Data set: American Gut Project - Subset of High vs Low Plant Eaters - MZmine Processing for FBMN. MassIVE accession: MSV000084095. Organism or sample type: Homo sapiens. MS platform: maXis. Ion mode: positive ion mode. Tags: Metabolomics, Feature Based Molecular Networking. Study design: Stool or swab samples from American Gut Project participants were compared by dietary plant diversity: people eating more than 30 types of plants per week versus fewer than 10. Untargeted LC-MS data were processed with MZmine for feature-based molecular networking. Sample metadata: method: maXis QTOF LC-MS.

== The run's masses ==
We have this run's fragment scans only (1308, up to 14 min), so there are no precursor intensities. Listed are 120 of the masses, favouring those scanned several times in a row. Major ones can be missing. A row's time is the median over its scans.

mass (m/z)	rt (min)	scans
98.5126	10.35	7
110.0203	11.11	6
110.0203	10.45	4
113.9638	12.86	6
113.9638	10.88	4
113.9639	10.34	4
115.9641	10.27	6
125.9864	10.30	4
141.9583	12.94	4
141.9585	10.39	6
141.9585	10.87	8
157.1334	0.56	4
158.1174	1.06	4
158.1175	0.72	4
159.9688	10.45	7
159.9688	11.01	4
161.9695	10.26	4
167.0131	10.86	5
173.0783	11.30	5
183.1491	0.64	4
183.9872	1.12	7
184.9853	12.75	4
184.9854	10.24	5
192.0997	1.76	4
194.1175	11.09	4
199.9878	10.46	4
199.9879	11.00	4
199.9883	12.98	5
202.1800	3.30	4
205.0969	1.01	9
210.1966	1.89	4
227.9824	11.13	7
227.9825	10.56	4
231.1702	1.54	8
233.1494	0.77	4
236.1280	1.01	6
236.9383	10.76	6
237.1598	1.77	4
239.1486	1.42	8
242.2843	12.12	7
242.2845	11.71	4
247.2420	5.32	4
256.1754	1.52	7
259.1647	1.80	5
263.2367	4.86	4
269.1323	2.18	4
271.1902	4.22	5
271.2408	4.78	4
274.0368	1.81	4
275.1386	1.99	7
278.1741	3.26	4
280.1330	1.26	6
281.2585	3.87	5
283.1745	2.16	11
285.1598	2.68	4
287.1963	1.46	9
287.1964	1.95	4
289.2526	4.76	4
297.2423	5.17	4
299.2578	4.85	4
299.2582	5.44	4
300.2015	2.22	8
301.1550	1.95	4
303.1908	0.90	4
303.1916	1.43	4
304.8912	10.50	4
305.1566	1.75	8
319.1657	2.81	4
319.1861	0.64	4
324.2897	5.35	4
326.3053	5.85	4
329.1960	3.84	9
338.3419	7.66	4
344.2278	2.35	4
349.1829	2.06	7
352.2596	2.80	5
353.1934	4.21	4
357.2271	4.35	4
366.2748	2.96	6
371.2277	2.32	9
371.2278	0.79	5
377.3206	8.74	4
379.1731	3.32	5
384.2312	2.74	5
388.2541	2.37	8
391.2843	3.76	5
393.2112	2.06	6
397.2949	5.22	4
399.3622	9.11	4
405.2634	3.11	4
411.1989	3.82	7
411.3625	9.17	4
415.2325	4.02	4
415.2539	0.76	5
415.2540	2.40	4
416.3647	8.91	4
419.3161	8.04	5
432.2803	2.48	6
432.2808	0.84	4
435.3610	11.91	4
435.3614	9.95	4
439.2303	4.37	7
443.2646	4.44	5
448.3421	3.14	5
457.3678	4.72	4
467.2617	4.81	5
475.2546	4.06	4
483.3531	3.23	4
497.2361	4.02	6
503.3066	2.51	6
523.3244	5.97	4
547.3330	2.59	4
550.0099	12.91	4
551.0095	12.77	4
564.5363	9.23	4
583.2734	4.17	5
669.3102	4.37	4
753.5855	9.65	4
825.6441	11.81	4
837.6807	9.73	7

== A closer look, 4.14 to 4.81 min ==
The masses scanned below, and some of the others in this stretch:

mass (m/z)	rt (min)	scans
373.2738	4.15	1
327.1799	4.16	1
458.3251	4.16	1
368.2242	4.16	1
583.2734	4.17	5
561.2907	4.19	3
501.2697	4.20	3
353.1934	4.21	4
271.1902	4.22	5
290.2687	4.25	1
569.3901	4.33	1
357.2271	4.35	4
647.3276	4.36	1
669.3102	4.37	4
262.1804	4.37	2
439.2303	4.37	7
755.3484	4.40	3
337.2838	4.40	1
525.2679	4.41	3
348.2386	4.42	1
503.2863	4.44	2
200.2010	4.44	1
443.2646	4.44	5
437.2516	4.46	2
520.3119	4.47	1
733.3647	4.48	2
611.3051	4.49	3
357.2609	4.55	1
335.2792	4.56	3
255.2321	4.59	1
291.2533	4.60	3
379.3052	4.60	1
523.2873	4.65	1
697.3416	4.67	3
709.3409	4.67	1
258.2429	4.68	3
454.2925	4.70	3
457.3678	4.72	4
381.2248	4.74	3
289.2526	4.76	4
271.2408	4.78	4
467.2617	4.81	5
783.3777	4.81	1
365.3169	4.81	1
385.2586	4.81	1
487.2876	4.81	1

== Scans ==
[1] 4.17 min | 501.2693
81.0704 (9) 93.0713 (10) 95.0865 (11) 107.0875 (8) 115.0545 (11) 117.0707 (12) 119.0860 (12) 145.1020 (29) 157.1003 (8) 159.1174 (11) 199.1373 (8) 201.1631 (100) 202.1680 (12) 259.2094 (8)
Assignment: C25H41O10+; most likely C25H40O10 as [M+H]+. No structure assigned.
Fragment ions: 81.0704: C6H9+; 95.0865: C7H11+; 115.0545: C9H7+; 117.0707: C9H9+; 119.0860: C9H11+; 145.1020: C11H13+; 159.1174: C12H15+; 201.1631: C15H21+

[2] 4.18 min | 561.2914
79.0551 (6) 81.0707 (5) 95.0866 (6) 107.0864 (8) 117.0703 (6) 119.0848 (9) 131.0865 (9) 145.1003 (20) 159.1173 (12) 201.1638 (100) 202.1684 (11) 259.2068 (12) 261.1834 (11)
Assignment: Low-mass fragments fit 159.1173 C12H15+, 117.0703 C9H9+.

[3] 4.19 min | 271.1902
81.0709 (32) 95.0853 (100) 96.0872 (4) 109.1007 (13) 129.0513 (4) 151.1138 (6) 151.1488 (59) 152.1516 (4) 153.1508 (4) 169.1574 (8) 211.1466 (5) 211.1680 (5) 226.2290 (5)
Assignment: Ion formula C15H27O4+; adduct and structure open. A better scan would help confirm this.
Fragment ions: 81.0709: C6H9+; 95.0853: C7H11+; 109.1007: C8H13+; 151.1488: C11H19+
Chance of each structure for C15H26O4 [M+H]+: CC(=O)OCCC1C(C)(C)CCCC1(C)OC(C)=O: 0.13; methyl 2-acetyloxy-1-hexylcyclopentane-1-carboxylate, CCCCCCC1(C(=O)OC)CCCC1OC(C)=O: 0.04; 4,4-dimethyl-2-octyl-5-oxooxolane-3-carboxylic acid, CCCCCCCCC1OC(=O)C(C)(C)C1C(=O)O: 0.03; none of these: 0.80

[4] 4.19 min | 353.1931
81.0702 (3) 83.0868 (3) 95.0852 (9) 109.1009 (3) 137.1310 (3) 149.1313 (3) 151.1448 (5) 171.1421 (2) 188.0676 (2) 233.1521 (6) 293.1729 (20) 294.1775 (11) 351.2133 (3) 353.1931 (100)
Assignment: Best ion formula, uncertain: C17H30NaO6+.
Fragment ions: 81.0702: C6H9+; 95.0852: C7H11+; 109.1009: C8H13+; 233.1521: C13H22NaO2+; 293.1729: C15H26NaO4+ (C2H4O2 lost); 353.1931: precursor

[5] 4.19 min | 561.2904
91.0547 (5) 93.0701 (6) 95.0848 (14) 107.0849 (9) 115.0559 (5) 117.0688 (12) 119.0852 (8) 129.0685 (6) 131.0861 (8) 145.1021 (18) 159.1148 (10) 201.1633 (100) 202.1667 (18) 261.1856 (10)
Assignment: Low-mass fragments fit 131.0861 C10H11+, 119.0852 C9H11+, 107.0849 C8H11+, 93.0701 C7H9+, 91.0547 C7H7+.

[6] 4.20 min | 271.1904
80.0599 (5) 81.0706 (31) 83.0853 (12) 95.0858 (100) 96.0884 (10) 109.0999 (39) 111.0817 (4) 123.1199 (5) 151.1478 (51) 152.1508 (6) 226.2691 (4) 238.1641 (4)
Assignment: Ion formula C15H27O4+; adduct and structure open. A better scan would help confirm this.
Fragment ions: 81.0706: C6H9+; 83.0853: C6H11+; 95.0858: C7H11+; 151.1478: C11H19+
Chance of each structure for C15H26O4 [M+H]+: CC(=O)OCCC1C(C)(C)CCCC1(C)OC(C)=O: 0.13; methyl 2-acetyloxy-1-hexylcyclopentane-1-carboxylate, CCCCCCC1(C(=O)OC)CCCC1OC(C)=O: 0.04; 4,4-dimethyl-2-octyl-5-oxooxolane-3-carboxylic acid, CCCCCCCCC1OC(=O)C(C)(C)C1C(=O)O: 0.03; none of these: 0.80

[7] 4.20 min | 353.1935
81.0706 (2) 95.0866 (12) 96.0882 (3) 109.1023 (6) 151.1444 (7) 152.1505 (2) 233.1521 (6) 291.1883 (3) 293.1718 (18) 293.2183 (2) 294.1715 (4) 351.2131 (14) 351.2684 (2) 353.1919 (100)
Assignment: Best ion formula, uncertain: C17H30NaO6+. A better scan would help confirm this.

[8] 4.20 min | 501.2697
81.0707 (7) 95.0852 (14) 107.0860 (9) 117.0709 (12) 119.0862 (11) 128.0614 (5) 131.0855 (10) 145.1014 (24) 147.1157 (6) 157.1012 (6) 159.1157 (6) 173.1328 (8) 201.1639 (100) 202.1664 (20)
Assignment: C25H41O10+; most likely C25H40O10 as [M+H]+. No structure assigned.
Fragment ions: 81.0707: C6H9+; 95.0852: C7H11+; 107.0860: C8H11+; 117.0709: C9H9+; 119.0862: C9H11+; 131.0855: C10H11+; 145.1014: C11H13+; 157.1012: C12H13+; 173.1328: C13H17+; 201.1639: C15H21+

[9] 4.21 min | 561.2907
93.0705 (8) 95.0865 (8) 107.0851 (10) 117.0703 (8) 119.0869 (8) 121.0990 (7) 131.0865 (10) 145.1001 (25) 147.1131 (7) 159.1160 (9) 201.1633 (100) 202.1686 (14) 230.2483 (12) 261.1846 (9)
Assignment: Low-mass fragments fit 147.1131 C6H15N2O2+, 117.0703 C9H9+, 107.0851 C8H11+, 93.0705 C7H9+.

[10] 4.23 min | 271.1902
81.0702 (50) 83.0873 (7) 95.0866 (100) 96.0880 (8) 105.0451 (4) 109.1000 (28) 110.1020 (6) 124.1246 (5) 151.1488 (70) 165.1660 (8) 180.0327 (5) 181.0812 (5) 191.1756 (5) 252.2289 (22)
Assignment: C15H27O4+; most likely C15H26O4 as [M+H]+. No structure assigned. A better scan would help confirm this.
Fragment ions: 81.0702: C6H9+; 95.0866: C7H11+; 151.1488: C11H19+

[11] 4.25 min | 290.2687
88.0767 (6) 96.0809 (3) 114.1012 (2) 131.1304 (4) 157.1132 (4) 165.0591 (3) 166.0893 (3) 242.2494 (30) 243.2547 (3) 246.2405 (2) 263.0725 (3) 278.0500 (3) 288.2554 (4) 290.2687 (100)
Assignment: Ion formula C16H36NO3+; adduct and structure open. A better scan would help confirm this.

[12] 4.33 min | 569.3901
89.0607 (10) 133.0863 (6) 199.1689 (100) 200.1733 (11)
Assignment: Tentatively CCCCCCCCCC(=O)OCCOCCOCCOCCOCCOCCOCCOCCOCCO (C28H56O11, [M+H]+).
Fragment ions: 89.0607: C4H9O2+; 133.0863: C6H13O3+; 199.1689: C12H23O2+
Chance of each structure for C28H56O11 [M+H]+: CCCCCCCCCC(=O)OCCOCCOCCOCCOCCOCCOCCOCCOCCO: 0.68; none of these: 0.32

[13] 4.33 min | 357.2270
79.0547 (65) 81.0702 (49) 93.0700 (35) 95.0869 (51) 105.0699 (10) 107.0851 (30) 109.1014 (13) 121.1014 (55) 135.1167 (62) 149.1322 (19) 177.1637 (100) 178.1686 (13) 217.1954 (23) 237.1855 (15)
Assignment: C19H33O6+; most likely C19H32O6 as [M+H]+. No structure assigned.
Fragment ions: 79.0547: C6H7+; 81.0702: C6H9+; 93.0700: C7H9+; 105.0699: C8H9+; 107.0851: C8H11+; 109.1014: C8H13+; 121.1014: C9H13+; 135.1167: C10H15+; 149.1322: C11H17+; 177.1637: C13H21+; 217.1954: C16H25+; 237.1855: C15H25O2+

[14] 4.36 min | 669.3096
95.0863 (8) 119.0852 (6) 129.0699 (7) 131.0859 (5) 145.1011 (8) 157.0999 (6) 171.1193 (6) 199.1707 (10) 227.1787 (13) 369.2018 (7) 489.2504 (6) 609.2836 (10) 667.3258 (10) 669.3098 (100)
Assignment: Best ion formula, uncertain: C31H50NaO14+. A better scan would help confirm this.
Fragment ions: 95.0863: C7H11+; 119.0852: C9H11+; 129.0699: C10H9+; 131.0859: C10H11+; 145.1011: C11H13+; 227.1787: C17H23+; 669.3098: precursor

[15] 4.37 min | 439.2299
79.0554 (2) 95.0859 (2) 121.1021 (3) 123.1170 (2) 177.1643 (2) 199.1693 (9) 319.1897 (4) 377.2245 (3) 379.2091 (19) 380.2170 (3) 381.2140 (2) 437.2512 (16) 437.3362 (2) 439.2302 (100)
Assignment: C21H36NaO8+; most likely C21H36O8 as [M+Na]+. No structure assigned. Class: Carboxylic acids and derivatives.
Fragment ions: 95.0859: C7H11+; 121.1021: C9H13+; 123.1170: C9H15+; 177.1643: C13H21+; 199.1693: C12H23O2+; 319.1897: C19H27O4+; 379.2091: C19H32NaO6+ (C2H4O2 lost); 439.2302: precursor

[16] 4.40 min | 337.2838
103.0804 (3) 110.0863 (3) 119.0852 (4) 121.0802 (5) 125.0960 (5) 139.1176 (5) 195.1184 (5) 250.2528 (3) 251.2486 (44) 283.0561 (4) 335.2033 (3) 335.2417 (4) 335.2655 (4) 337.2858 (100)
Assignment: Low-mass fragments fit 125.0960 C8H13O+, 119.0852 C9H11+.

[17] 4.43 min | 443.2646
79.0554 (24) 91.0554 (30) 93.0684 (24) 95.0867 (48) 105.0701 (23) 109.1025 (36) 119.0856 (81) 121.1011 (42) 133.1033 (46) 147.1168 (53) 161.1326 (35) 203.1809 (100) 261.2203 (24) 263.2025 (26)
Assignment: Best ion formula, uncertain: C23H39O8+. A better scan would help confirm this.

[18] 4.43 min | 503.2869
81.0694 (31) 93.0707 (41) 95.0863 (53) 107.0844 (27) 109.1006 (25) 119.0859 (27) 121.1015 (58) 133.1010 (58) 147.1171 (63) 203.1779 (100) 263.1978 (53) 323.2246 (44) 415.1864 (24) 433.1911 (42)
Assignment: Losses from the precursor: C6H12O6 to 323.2246. Low-mass fragments fit 147.1171 C11H15+, 133.1010 C10H13+, 121.1015 C9H13+, 119.0859 C9H11+, 109.1006 C8H13+, 95.0863 C7H11+, 81.0694 C6H9+.

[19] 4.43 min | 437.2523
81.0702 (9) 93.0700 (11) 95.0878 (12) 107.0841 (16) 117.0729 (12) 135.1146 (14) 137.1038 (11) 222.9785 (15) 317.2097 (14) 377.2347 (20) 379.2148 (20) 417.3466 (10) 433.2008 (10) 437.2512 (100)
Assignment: Best ion formula, uncertain: C22H38NaO7+. A better scan would help confirm this.

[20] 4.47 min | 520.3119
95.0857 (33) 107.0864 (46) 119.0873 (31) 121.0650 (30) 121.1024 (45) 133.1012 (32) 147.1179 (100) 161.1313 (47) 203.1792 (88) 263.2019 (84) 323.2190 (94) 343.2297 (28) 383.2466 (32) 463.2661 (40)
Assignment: Low-mass fragments fit 133.1012 C10H13+, 121.0650 C8H9O+, 95.0857 C7H11+.

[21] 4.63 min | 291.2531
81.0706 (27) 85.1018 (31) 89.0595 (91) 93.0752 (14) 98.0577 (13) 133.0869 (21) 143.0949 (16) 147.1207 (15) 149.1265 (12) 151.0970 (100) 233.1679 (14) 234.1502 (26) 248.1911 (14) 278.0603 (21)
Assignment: C16H35O4+; most likely C16H34O4 as [M+H]+. No structure assigned. Class: Organooxygen compounds.
Fragment ions: 81.0706: C6H9+; 85.1018: C6H13+; 151.0970: C6H15O4+
Chance of each structure for C16H34O4 [M+H]+: 2-[2-(2-decoxyethoxy)ethoxy]ethanol, CCCCCCCCCCOCCOCCOCCO: 0.41; none of these: 0.59

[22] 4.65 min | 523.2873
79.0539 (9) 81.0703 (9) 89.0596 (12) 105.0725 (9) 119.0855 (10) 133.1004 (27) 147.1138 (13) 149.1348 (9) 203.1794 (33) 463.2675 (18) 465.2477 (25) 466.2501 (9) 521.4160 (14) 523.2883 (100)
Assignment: Best ion formula, uncertain: C26H44NaO9+.
Fragment ions: 79.0539: C6H7+; 81.0703: C6H9+; 89.0596: C4H9O2+; 119.0855: C9H11+; 133.1004: C10H13+; 203.1794: C15H23+; 463.2675: C24H40NaO7+ (C2H4O2 lost); 523.2883: precursor

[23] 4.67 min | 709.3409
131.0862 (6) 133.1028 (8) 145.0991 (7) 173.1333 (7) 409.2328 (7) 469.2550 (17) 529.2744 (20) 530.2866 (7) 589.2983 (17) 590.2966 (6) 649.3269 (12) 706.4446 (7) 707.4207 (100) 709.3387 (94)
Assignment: Low-mass fragments fit 173.1333 C13H17+, 131.0862 C10H11+.

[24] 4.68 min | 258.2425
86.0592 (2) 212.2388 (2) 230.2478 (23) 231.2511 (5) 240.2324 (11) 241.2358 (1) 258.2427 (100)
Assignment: Losses from the precursor: H2O to 240.2324, CO to 230.2478. Candidate ion formulas, none certain: C15H32NO2+ 0.88. The first would be C15H31NO2 as [M+H]+. Assuming C15H32NO2+: peaks explained: 240.2324 C15H30NO+, 230.2478 C14H32NO+, 86.0592 C4H8NO+.

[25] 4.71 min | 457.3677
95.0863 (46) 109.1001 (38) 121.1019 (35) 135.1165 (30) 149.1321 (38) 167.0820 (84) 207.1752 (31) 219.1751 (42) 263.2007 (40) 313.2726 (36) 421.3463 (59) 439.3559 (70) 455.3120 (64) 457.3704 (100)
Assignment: Ion formula C30H49O3+; adduct and structure open. A better scan would help confirm this.
Fragment ions: 95.0863: C7H11+; 121.1019: C9H13+; 135.1165: C10H15+; 149.1321: C11H17+; 207.1752: C14H23O+; 219.1751: C15H23O+; 263.2007: C17H27O2+; 313.2726: C19H37O3+; 421.3463: C30H45O+ (2 H2O lost); 439.3559: C30H47O2+ (H2O lost); 457.3704: precursor
Chance of each structure for C30H48O3 [M+H]+: Katonic acid, CC1(C(=O)O)CCC2(C)CCC3(C)C(=CCC4C5(C)CCC(O)C(C)(C)C5CCC43C)C2C1: 0.07; Bryonolic acid, CC1(C(=O)O)CCC2(C)CCC3(C)C4=C(CCC3(C)C2C1)C1(C)CCC(O)C(C)(C)C1CC4: 0.07; Trametenolic acid, CC(C)=CCCC(C(=O)O)C1CCC2(C)C3=C(CCC12C)C1(C)CCC(O)C(C)(C)C1CC3: 0.03; none of these: 0.83

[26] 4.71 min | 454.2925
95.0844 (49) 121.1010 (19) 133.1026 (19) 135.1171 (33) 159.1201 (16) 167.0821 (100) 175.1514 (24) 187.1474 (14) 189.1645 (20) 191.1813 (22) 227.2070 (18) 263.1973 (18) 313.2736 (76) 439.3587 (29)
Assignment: Lipid: LPE 16:0 (C21H44NO7P, [M+H]+). Branching and the place of the chain on the backbone are not determined.
Fragment ions: 121.1010: C9H13+; 135.1171: C10H15+; 187.1474: C14H19+; 189.1645: C14H21+; 313.2736: C19H37O3+

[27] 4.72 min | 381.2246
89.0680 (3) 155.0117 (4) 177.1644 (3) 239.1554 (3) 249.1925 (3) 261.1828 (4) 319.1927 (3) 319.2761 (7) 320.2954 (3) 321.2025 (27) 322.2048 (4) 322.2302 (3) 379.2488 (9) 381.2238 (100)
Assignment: Best ion formula, uncertain: C19H34NaO6+.

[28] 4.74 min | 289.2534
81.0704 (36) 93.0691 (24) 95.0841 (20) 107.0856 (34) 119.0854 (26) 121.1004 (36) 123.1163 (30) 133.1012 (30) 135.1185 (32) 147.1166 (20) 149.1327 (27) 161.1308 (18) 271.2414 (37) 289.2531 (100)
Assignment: Ion formula C20H33O+; adduct and structure open.
Fragment ions: 81.0704: C6H9+; 93.0691: C7H9+; 107.0856: C8H11+; 119.0854: C9H11+; 121.1004: C9H13+; 123.1163: C9H15+; 133.1012: C10H13+; 147.1166: C11H15+; 149.1327: C11H17+; 271.2414: C20H31+ (H2O lost); 289.2531: precursor

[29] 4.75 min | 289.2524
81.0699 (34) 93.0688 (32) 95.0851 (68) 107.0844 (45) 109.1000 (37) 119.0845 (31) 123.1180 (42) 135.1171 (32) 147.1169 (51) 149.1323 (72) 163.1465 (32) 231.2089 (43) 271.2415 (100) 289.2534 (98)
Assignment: Ion formula C20H33O+; adduct and structure open. Class: Prenol lipids.
Fragment ions: 81.0699: C6H9+; 95.0851: C7H11+; 135.1171: C10H15+; 147.1169: C11H15+; 149.1323: C11H17+; 271.2415: C20H31+ (H2O lost); 289.2534: precursor

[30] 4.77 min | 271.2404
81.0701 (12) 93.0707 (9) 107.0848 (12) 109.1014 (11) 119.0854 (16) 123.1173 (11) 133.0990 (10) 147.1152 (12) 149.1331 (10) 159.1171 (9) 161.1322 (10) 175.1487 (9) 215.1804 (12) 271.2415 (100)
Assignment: Ion formula C20H31+; adduct and structure open.
Fragment ions: 81.0701: C6H9+; 93.0707: C7H9+; 107.0848: C8H11+; 109.1014: C8H13+; 119.0854: C9H11+; 123.1173: C9H15+; 149.1331: C11H17+; 159.1171: C12H15+; 161.1322: C12H17+; 175.1487: C13H19+ (C7H12 lost); 215.1804: C16H23+ (C4H8 lost); 271.2415: precursor

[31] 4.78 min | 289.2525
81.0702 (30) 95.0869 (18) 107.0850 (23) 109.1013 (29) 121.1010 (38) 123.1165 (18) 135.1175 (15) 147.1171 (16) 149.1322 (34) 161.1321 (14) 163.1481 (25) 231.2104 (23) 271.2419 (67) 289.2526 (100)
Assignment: Ion formula C20H33O+; adduct and structure open.
Fragment ions: 81.0702: C6H9+; 107.0850: C8H11+; 109.1013: C8H13+; 121.1010: C9H13+; 123.1165: C9H15+; 135.1175: C10H15+; 147.1171: C11H15+; 149.1322: C11H17+; 161.1321: C12H17+; 163.1481: C12H19+; 231.2104: C17H27+ (C3H6O lost); 271.2419: C20H31+ (H2O lost); 289.2526: precursor

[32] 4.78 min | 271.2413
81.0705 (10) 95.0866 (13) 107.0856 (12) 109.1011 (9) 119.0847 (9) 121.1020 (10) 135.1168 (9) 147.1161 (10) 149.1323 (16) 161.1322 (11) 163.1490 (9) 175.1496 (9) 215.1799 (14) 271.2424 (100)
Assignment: Ion formula C20H31+; adduct and structure open.
Fragment ions: 81.0705: C6H9+; 107.0856: C8H11+; 109.1011: C8H13+; 119.0847: C9H11+; 121.1020: C9H13+; 135.1168: C10H15+; 147.1161: C11H15+; 149.1323: C11H17+; 161.1322: C12H17+; 163.1490: C12H19+; 215.1799: C16H23+ (C4H8 lost); 271.2424: precursor

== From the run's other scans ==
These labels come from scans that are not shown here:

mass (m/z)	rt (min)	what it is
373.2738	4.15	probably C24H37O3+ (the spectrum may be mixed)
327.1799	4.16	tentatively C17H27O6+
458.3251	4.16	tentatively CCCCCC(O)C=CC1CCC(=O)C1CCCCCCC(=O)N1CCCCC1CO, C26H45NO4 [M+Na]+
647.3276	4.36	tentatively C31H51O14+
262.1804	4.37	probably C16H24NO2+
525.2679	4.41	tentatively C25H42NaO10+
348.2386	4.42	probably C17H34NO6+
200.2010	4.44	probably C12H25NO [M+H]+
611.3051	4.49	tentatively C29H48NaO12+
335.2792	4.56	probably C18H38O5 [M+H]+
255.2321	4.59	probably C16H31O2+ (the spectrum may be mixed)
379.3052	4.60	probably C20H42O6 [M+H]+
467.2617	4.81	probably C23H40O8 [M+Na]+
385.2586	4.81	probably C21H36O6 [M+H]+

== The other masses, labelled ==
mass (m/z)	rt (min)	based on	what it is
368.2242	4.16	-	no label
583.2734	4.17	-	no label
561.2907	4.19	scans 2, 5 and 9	no label
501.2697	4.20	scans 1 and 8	probably C25H40O10 [M+H]+
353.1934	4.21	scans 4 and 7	tentatively C17H30NaO6+
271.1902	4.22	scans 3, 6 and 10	probably C15H26O4 [M+H]+
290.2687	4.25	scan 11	probably C16H36NO3+
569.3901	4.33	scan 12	tentatively CCCCCCCCCC(=O)OCCOCCOCCOCCOCCOCCOCCOCCOCCO, C28H56O11 [M+H]+, usually a lab contaminant
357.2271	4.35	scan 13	probably C19H32O6 [M+H]+
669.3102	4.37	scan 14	tentatively C31H50NaO14+
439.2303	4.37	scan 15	probably C21H36O8 [M+Na]+
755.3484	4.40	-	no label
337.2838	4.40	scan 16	no label
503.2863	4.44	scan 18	no label
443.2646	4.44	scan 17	tentatively C23H39O8+
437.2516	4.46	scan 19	tentatively C22H38NaO7+
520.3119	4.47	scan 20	no label
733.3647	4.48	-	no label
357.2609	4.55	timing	probably [M+Na]+ of the molecule that gives 335.2792 (C18H38O5)
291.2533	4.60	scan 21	probably C16H34O4 [M+H]+
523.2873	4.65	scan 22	tentatively C26H44NaO9+
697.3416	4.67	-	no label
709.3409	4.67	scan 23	no label
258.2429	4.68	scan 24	no label
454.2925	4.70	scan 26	LPE 16:0, C21H44NO7P [M+H]+
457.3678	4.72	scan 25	probably C30H49O3+
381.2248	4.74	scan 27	tentatively C19H34NaO6+
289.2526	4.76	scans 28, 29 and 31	C20H33O+
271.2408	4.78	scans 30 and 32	C20H31+
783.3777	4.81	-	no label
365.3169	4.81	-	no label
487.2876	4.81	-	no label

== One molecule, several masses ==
- At 4.56 min, 2 masses probably come from one molecule, C18H38O5: 335.2792 [M+H]+ and 357.2609 [M+Na]+.